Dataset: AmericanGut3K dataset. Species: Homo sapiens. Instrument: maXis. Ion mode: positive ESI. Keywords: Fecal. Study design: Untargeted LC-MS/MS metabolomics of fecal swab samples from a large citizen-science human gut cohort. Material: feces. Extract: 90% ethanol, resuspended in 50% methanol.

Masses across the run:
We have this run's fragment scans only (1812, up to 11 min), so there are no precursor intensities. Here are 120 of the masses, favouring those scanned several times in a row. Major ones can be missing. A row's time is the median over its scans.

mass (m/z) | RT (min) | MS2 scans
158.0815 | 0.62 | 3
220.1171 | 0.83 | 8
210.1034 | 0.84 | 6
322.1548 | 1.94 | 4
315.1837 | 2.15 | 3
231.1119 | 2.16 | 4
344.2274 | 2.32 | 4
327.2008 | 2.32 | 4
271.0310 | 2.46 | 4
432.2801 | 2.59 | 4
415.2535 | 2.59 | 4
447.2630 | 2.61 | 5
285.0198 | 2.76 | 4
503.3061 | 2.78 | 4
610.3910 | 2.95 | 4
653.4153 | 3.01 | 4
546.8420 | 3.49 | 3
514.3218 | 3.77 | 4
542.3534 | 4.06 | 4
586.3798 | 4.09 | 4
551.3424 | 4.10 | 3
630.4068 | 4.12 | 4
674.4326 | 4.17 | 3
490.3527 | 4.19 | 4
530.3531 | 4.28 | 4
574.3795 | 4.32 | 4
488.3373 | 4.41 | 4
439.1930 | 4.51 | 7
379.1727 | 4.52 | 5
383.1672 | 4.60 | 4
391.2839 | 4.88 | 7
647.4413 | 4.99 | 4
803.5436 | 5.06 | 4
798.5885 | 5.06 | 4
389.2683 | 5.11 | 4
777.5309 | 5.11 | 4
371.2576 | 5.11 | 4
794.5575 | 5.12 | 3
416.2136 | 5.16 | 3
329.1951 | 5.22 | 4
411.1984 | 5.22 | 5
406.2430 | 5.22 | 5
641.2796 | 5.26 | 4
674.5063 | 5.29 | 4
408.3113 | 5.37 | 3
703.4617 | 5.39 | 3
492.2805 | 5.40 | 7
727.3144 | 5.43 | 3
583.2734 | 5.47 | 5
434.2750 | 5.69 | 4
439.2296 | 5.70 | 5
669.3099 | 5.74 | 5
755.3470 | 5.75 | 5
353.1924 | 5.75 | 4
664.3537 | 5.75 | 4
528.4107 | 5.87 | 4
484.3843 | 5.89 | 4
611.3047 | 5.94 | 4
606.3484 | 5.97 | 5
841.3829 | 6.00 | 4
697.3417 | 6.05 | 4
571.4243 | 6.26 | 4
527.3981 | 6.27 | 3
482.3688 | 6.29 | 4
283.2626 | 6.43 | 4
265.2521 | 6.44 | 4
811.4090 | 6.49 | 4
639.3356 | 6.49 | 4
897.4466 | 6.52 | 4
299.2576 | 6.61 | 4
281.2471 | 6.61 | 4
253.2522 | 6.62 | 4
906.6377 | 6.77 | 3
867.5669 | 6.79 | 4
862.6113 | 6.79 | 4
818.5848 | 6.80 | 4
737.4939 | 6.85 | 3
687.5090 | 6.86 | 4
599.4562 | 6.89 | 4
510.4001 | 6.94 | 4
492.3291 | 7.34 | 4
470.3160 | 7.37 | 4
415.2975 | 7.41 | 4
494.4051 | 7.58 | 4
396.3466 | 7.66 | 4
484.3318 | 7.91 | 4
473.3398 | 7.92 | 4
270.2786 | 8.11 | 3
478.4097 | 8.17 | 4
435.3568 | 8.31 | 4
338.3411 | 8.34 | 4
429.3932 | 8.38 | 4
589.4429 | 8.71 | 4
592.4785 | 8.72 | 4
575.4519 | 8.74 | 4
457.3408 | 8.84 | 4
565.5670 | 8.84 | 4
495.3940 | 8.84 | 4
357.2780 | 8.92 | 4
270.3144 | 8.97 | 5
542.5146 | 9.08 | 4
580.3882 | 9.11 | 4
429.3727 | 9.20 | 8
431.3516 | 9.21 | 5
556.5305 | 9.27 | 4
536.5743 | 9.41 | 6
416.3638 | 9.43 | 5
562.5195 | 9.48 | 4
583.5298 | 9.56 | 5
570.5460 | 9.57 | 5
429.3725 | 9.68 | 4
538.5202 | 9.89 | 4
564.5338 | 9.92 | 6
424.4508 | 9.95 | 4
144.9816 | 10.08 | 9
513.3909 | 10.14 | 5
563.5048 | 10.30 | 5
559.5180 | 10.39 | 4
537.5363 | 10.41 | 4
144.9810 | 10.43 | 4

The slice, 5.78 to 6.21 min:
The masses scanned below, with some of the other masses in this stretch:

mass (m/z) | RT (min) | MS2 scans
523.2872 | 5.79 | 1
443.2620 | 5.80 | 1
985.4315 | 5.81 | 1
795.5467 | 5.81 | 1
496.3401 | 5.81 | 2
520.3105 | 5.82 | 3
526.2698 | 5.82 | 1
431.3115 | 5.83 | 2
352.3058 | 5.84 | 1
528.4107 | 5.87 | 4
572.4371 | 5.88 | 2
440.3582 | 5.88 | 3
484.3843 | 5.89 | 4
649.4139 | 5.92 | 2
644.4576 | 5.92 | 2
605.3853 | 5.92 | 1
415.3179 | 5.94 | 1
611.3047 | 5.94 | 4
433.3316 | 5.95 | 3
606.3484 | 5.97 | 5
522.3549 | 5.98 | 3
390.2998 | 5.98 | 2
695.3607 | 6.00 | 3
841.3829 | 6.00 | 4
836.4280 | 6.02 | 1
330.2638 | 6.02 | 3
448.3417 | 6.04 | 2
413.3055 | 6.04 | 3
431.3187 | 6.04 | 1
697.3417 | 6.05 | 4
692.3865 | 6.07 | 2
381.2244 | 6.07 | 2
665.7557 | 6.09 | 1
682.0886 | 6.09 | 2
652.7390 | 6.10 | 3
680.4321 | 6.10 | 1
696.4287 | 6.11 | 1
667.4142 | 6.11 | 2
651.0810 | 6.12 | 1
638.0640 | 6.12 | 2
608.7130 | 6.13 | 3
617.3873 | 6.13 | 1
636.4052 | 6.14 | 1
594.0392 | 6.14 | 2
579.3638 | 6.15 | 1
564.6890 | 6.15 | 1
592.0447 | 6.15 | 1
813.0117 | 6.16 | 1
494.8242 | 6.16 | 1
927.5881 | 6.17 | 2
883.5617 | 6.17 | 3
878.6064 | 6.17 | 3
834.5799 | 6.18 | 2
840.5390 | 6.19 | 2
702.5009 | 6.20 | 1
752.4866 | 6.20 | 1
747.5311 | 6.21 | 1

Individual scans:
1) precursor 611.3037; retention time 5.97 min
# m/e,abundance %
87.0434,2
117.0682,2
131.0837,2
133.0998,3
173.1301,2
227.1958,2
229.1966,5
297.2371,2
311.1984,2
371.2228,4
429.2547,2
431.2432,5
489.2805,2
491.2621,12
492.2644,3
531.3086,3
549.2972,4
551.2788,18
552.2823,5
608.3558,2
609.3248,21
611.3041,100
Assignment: Best ion formula, uncertain: C29H48NaO12+. This scan alone may not settle the call.

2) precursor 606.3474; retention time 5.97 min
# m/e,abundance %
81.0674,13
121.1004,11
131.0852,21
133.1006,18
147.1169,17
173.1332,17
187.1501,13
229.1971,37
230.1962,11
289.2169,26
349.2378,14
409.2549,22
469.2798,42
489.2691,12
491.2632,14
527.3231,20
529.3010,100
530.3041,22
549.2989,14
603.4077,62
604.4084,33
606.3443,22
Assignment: Ion C29H52NO12+, likely [M+NH4]+ of C29H48O12; structure open. This scan alone may not settle the call.
Annotated peaks:
  121.1004 C9H13+
  131.0852 C10H11+
  133.1006 C10H13+
  147.1169 C11H15+
  173.1332 C13H17+
  289.2169 C19H29O2+
  349.2378 C21H33O4+
  469.2798 C25H41O8+
  489.2691 C24H41O10+
  491.2632 C27H39O8+
  527.3231 C28H47O9+ (loss of CH5NO3)
  529.3010 C27H45O10+ (loss of C2H7NO2)
  606.3443 C29H52NO12+ (precursor)

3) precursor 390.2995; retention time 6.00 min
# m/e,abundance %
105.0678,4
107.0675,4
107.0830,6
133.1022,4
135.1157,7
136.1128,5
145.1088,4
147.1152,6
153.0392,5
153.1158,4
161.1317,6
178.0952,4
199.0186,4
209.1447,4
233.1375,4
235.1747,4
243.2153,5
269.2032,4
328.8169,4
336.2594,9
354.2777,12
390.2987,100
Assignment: Best ion formula, uncertain: C24H40NO3+.

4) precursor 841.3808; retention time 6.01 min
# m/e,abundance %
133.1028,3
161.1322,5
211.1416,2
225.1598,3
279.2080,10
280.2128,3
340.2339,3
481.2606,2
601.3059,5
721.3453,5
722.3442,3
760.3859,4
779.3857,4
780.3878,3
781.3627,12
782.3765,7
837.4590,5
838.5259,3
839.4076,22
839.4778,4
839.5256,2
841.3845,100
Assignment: Best ion formula, uncertain: C41H54N8NaO10+. This scan alone may not settle the call.
Annotated peaks:
  161.1322 C12H17+
  779.3857 C40H52N8NaO7+ (loss of CH2O3)
  781.3627 C39H50N8NaO8+ (loss of C2H4O2)
  841.3845 C41H54N8NaO10+ (precursor)

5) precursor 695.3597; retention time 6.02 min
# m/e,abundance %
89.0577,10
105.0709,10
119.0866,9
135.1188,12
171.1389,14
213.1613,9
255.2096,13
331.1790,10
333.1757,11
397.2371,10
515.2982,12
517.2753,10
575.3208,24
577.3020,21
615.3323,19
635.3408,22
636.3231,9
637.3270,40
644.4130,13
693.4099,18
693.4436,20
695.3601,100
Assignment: Best ion formula, uncertain: C36H55O13+. This scan alone may not settle the call.

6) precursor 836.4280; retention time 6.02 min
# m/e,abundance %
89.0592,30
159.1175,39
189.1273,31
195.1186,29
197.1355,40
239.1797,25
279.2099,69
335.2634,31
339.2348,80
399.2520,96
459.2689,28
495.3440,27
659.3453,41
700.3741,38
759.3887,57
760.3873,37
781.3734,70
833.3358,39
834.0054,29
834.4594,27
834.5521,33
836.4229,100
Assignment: Best ion formula, uncertain: C39H66NO18+. This ion alone may not settle the call.
Annotated peaks:
  89.0592 C4H9O2+
  159.1175 C12H15+
  189.1273 C13H17O+
  239.1797 C18H23+
  279.2099 C21H27+
  399.2520 C25H35O4+
  459.2689 C34H35O+
  700.3741 C31H58NO16+
  759.3887 C33H61NO18+•
  760.3873 C37H60O16+•
  781.3734 C35H59NO18+•
  836.4229 C39H66NO18+ (precursor)

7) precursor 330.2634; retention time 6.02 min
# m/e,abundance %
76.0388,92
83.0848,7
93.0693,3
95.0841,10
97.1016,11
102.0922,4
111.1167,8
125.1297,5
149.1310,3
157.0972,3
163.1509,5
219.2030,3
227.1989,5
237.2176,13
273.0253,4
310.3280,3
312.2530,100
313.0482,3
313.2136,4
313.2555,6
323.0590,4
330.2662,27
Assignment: Likely 3-hydroxyhexadecanoyl glycine, CCCCCCCCCCCCCC(O)CC(=O)NCC(=O)O or a close isomer (C18H35NO4, [M+H]+). Class: Carboxylic acids and derivatives.
Annotated peaks:
  76.0388 C2H6NO2+
  83.0848 C6H11+
  97.1016 C7H13+
  111.1167 C8H15+
  227.1989 C14H27O2+
  312.2530 C18H34NO3+ (loss of H2O)
  330.2662 C18H36NO4+ (precursor)

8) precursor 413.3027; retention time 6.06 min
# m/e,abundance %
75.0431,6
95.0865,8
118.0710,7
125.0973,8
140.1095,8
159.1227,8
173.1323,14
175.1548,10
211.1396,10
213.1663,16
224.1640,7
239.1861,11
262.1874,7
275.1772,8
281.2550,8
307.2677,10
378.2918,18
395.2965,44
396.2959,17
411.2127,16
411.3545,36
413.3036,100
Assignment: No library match. No formula scored well. By mass alone: 173.1323 C13H17+, 159.1227 C6H15N4O+, 75.0431 C3H7O2+.

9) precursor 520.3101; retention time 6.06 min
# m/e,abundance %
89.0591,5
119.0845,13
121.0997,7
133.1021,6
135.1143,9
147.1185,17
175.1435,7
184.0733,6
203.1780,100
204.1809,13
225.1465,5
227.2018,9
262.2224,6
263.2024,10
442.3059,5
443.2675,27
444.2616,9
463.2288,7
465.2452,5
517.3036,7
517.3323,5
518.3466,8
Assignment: The ion is C25H46NO10+. This scan alone may not settle the call.
Annotated peaks:
  89.0591 C4H9O2+
  119.0845 C9H11+
  203.1780 C15H23+

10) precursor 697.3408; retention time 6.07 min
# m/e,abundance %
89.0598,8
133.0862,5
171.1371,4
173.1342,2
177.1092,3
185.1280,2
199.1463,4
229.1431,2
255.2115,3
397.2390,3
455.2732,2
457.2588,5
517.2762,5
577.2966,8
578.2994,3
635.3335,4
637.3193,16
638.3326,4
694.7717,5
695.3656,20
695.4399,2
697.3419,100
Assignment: Best ion formula, uncertain: C33H54NaO14+. This scan alone may not settle the call.
Annotated peaks:
  89.0598 C4H9O2+
  133.0862 C6H13O3+
  171.1371 C10H19O2+
  229.1431 C12H21O4+
  255.2115 C19H27+
  455.2732 C26H40NaO5+
  517.2762 C27H42NaO8+
  697.3419 C33H54NaO14+ (precursor)

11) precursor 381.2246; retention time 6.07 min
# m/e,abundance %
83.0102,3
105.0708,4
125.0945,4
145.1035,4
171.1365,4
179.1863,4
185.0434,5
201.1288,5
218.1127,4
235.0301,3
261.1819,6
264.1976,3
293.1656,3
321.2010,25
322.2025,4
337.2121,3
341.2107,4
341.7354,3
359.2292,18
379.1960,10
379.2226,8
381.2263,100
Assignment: Best ion formula, uncertain: C19H34NaO6+. This scan alone may not settle the call.

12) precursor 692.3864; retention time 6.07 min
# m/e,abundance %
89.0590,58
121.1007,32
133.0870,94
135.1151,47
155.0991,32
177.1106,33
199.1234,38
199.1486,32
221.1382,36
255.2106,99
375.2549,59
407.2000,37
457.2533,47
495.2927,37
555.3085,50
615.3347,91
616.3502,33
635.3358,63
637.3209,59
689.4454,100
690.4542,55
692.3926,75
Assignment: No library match. No formula scored well. By mass alone: 121.1007 C9H13+, 89.0590 C4H9O2+. Often a marker: 89.0590 (polyethylene glycol unit); isomers are possible.

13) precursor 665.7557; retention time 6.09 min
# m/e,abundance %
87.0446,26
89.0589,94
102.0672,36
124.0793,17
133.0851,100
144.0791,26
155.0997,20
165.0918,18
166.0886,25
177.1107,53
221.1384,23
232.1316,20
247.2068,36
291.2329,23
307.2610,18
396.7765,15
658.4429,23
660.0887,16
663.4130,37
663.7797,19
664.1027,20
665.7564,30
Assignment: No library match. No formula scored well. By mass alone: 89.0589 C4H9O2+, 87.0446 C4H7O2+. Often a marker: 89.0589 (polyethylene glycol unit); isomers are possible.

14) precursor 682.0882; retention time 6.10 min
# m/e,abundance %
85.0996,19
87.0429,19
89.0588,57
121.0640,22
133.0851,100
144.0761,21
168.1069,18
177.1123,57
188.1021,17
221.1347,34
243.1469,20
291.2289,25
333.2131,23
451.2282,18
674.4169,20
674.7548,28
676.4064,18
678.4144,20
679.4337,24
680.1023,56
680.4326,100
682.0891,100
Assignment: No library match. No formula scored well. By mass alone: 144.0761 C5H10N3O2+, 89.0588 C4H9O2+, 87.0429 C4H7O2+. Often a marker: 89.0588 (polyethylene glycol unit); isomers are possible.

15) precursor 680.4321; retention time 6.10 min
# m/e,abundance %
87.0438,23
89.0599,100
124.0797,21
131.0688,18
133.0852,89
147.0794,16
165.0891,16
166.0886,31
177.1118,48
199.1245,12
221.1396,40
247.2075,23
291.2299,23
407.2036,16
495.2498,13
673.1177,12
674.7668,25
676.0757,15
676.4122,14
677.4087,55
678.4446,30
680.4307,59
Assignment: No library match. No formula scored well. By mass alone: 89.0599 C4H9O2+, 87.0438 C4H7O2+. Often a marker: 89.0599 (polyethylene glycol unit); isomers are possible.

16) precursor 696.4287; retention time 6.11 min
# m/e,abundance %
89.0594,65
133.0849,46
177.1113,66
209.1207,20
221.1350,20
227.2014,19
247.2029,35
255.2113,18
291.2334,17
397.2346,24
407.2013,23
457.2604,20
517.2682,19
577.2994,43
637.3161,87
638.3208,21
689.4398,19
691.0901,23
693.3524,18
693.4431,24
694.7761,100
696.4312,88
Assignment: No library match. No formula scored well. By mass alone: 89.0594 C4H9O2+. Often a marker: 89.0594 (polyethylene glycol unit); isomers are possible.

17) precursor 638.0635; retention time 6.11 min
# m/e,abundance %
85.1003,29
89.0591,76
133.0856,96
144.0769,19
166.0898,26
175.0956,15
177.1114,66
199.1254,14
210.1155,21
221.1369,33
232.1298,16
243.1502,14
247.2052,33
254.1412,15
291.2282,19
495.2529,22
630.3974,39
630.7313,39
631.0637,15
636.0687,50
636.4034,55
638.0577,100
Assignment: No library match. No formula scored well. By mass alone: 89.0591 C4H9O2+, 85.1003 C6H13+. Often a marker: 89.0591 (polyethylene glycol unit); isomers are possible.

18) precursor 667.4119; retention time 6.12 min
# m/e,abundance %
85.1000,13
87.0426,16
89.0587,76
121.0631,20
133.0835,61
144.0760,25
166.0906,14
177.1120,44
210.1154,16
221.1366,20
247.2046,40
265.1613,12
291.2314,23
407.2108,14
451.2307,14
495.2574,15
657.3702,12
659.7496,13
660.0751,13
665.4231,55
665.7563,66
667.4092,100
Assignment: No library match. No formula scored well. By mass alone: 144.0760 C5H10N3O2+, 89.0587 C4H9O2+, 85.1000 C6H13+. Often a marker: 89.0587 (polyethylene glycol unit); isomers are possible.

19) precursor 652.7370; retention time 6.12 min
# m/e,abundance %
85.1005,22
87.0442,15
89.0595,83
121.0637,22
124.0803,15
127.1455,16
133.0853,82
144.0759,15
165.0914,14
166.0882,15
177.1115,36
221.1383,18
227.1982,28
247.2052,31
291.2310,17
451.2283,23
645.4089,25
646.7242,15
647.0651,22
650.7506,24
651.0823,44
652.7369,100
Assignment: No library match. No formula scored well. By mass alone: 144.0759 C5H10N3O2+, 89.0595 C4H9O2+, 87.0442 C4H7O2+, 85.1005 C6H13+. Often a marker: 89.0595 (polyethylene glycol unit); isomers are possible.

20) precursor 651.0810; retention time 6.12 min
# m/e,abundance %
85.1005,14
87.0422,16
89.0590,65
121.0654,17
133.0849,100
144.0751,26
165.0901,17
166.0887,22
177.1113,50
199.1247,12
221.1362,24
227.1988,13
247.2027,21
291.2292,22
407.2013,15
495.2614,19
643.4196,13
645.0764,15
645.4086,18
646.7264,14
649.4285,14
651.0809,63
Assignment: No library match. No formula scored well. By mass alone: 121.0654 C8H9O+, 89.0590 C4H9O2+, 85.1005 C6H13+. Often a marker: 89.0590 (polyethylene glycol unit); isomers are possible.

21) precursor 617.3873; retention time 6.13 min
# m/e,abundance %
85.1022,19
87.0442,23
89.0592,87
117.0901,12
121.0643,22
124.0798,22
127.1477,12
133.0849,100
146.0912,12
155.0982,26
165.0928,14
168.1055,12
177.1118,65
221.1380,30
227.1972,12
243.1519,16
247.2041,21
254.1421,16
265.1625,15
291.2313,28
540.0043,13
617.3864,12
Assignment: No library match. No formula scored well. By mass alone: 146.0912 C5H12N3O2+, 127.1477 C9H19+, 89.0592 C4H9O2+, 87.0442 C4H7O2+. Often a marker: 89.0592 (polyethylene glycol unit); isomers are possible.

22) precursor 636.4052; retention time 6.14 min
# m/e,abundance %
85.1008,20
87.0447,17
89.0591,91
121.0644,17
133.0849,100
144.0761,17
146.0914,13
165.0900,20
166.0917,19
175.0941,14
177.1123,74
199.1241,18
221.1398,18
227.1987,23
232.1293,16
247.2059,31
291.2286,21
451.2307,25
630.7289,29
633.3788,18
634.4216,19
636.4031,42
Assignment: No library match. No formula scored well. By mass alone: 146.0914 C5H12N3O2+, 144.0761 C5H10N3O2+, 89.0591 C4H9O2+, 87.0447 C4H7O2+, 85.1008 C6H13+. Often a marker: 89.0591 (polyethylene glycol unit); isomers are possible.

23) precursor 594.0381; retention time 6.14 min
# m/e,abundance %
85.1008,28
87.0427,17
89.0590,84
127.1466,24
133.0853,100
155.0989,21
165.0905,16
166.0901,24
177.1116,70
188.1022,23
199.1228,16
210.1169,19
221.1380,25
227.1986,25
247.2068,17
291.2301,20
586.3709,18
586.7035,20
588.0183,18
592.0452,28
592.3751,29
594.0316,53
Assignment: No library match. No formula scored well. By mass alone: 89.0590 C4H9O2+, 85.1008 C6H13+. Often a marker: 89.0590 (polyethylene glycol unit); isomers are possible.

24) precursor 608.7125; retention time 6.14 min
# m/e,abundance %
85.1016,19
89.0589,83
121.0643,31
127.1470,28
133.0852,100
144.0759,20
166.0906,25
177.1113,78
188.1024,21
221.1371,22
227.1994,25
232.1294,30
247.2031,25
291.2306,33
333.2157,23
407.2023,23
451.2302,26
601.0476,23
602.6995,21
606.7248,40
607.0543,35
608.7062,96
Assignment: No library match. No formula scored well. By mass alone: 144.0759 C5H10N3O2+, 127.1470 C9H19+, 89.0589 C4H9O2+, 85.1016 C6H13+. Often a marker: 89.0589 (polyethylene glycol unit); isomers are possible.

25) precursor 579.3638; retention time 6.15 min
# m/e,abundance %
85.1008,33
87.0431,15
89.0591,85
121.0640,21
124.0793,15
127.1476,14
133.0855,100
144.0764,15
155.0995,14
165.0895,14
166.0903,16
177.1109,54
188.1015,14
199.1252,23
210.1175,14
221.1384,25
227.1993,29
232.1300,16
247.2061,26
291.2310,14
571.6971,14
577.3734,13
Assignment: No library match. No formula scored well. By mass alone: 127.1476 C9H19+, 89.0591 C4H9O2+, 87.0431 C4H7O2+, 85.1008 C6H13+. Often a marker: 89.0591 (polyethylene glycol unit); isomers are possible.

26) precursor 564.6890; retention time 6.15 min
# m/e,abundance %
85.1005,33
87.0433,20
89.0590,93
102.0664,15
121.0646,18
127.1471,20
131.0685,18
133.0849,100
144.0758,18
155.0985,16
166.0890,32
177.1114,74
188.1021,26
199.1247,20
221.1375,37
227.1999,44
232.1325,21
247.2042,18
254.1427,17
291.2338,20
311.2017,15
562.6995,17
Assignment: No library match. No formula scored well. By mass alone: 144.0758 C5H10N3O2+, 127.1471 C9H19+, 89.0590 C4H9O2+, 87.0433 C4H7O2+, 85.1005 C6H13+. Often a marker: 89.0590 (polyethylene glycol unit); isomers are possible.

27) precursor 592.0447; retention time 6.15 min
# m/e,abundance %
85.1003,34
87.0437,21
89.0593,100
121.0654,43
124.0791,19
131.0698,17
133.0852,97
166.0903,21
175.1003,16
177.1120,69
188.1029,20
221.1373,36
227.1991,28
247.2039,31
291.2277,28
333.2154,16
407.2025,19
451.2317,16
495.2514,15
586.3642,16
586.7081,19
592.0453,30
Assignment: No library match. No formula scored well. By mass alone: 121.0654 C8H9O+, 89.0593 C4H9O2+, 87.0437 C4H7O2+, 85.1003 C6H13+. Often a marker: 89.0593 (polyethylene glycol unit); isomers are possible.

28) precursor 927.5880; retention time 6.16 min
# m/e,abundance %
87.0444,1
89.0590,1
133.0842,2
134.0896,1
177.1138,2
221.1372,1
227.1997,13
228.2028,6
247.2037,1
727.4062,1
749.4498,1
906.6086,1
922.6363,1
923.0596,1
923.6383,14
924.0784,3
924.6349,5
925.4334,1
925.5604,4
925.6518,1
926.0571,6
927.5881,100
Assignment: Best ion formula, uncertain: C44H88NaO18+. This scan alone may not settle the call.

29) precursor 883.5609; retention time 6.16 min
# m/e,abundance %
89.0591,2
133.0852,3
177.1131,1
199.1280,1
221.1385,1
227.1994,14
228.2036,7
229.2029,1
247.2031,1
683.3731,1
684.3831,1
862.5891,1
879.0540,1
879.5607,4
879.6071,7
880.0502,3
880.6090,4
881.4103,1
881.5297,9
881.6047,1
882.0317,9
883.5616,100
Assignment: Tentatively CCCCCCCCCCCC(=O)OCCOCCOCCOCCOCCOCCOCCOCCOCCOCCOCCOCCOCCOCCOCCO or a related isomer (C42H84O17, [M+Na]+).

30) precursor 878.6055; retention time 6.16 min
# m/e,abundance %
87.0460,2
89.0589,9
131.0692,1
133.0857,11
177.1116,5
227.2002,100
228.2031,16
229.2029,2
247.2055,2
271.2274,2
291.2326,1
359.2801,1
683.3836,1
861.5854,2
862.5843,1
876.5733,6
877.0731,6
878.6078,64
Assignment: Appears at about the same time as scan 29, and the two masses fit one molecule, C42H84O17, as [M+Na]+ there and [M+NH4]+ here. Likely CCCCCCCCCCCC(=O)OCCOCCOCCOCCOCCOCCOCCOCCOCCOCCOCCOCCOCCOCCOCCO or a close isomer (C42H84O17, [M+NH4]+). Class: Fatty Acyls.
Annotated peaks:
  89.0589 C4H9O2+
  133.0857 C6H13O3+
  227.2002 C14H27O2+
  878.6078 C42H88NO17+ (precursor)

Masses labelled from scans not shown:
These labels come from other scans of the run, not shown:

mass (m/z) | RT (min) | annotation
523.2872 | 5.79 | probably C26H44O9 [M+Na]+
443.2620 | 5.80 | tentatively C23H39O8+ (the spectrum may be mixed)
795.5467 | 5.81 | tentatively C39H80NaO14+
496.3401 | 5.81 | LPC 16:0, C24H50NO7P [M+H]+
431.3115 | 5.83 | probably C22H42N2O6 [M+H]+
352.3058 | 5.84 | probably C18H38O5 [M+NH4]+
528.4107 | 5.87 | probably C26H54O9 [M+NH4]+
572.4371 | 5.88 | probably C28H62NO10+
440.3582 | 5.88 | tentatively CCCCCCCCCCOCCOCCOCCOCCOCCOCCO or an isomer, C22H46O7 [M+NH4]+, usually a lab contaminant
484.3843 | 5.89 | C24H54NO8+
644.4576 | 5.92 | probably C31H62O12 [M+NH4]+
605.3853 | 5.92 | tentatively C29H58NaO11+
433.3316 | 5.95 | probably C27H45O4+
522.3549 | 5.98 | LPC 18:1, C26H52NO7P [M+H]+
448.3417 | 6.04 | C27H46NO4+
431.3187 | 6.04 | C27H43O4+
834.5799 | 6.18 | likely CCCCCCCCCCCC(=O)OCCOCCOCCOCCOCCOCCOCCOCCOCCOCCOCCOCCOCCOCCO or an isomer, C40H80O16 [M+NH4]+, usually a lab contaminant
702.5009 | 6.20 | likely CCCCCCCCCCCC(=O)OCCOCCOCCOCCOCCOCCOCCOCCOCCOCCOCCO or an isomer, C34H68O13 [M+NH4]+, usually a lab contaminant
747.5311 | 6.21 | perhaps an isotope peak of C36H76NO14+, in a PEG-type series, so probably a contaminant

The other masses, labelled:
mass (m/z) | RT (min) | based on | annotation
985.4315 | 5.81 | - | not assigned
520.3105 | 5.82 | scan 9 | probably C25H46NO10+
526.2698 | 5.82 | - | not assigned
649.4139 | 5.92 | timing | probably [M+Na]+ of the molecule that gives 644.4576 (C31H62O12)
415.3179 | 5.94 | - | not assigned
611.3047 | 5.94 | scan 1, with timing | probably [M+Na]+ of the molecule that gives 606.3484 (C29H48O12)
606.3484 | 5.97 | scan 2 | probably C29H48O12 [M+NH4]+
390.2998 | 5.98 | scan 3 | tentatively C24H40NO3+
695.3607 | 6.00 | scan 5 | tentatively C36H55O13+
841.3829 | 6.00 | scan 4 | tentatively C41H54N8NaO10+
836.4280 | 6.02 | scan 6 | tentatively C39H66NO18+
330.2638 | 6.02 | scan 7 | likely 3-hydroxyhexadecanoyl glycine or an isomer, C18H35NO4 [M+H]+
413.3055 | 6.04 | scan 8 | not assigned
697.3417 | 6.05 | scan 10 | tentatively C33H54NaO14+
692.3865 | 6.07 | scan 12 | not assigned
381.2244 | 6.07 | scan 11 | tentatively C19H34NaO6+
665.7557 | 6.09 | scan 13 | not assigned
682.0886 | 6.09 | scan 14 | not assigned
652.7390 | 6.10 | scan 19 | not assigned
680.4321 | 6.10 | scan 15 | not assigned
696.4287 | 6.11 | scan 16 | not assigned
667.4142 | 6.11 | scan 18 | not assigned
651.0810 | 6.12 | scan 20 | not assigned
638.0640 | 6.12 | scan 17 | not assigned
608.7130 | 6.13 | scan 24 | not assigned
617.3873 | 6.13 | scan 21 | not assigned
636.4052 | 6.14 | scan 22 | not assigned
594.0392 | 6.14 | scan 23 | not assigned
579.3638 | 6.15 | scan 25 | not assigned
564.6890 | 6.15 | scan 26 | not assigned
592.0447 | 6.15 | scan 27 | not assigned
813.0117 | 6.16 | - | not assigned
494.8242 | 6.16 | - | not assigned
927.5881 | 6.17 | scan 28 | tentatively C44H88NaO18+
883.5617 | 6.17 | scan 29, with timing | probably [M+Na]+ of the molecule that gives 878.6064 (C42H84O17), usually a lab contaminant
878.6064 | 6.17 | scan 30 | likely CCCCCCCCCCCC(=O)OCCOCCOCCOCCOCCOCCOCCOCCOCCOCCOCCOCCOCCOCCOCCO or an isomer, C42H84O17 [M+NH4]+, usually a lab contaminant
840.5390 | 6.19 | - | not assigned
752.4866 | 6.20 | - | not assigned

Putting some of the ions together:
- At 5.92 min, 2 masses probably come from one molecule, C31H62O12: 644.4576 [M+NH4]+ and 649.4139 [M+Na]+.
- At 5.97 min, 2 masses probably come from one molecule, C29H48O12: 606.3484 [M+NH4]+ and 611.3047 [M+Na]+.
- At 6.17 min, 2 masses probably come from one molecule, likely CCCCCCCCCCCC(=O)OCCOCCOCCOCCOCCOCCOCCOCCOCCOCCOCCOCCOCCOCCOCCO or an isomer (C42H84O17), usually a lab contaminant: 878.6064 [M+NH4]+ and 883.5617 [M+Na]+.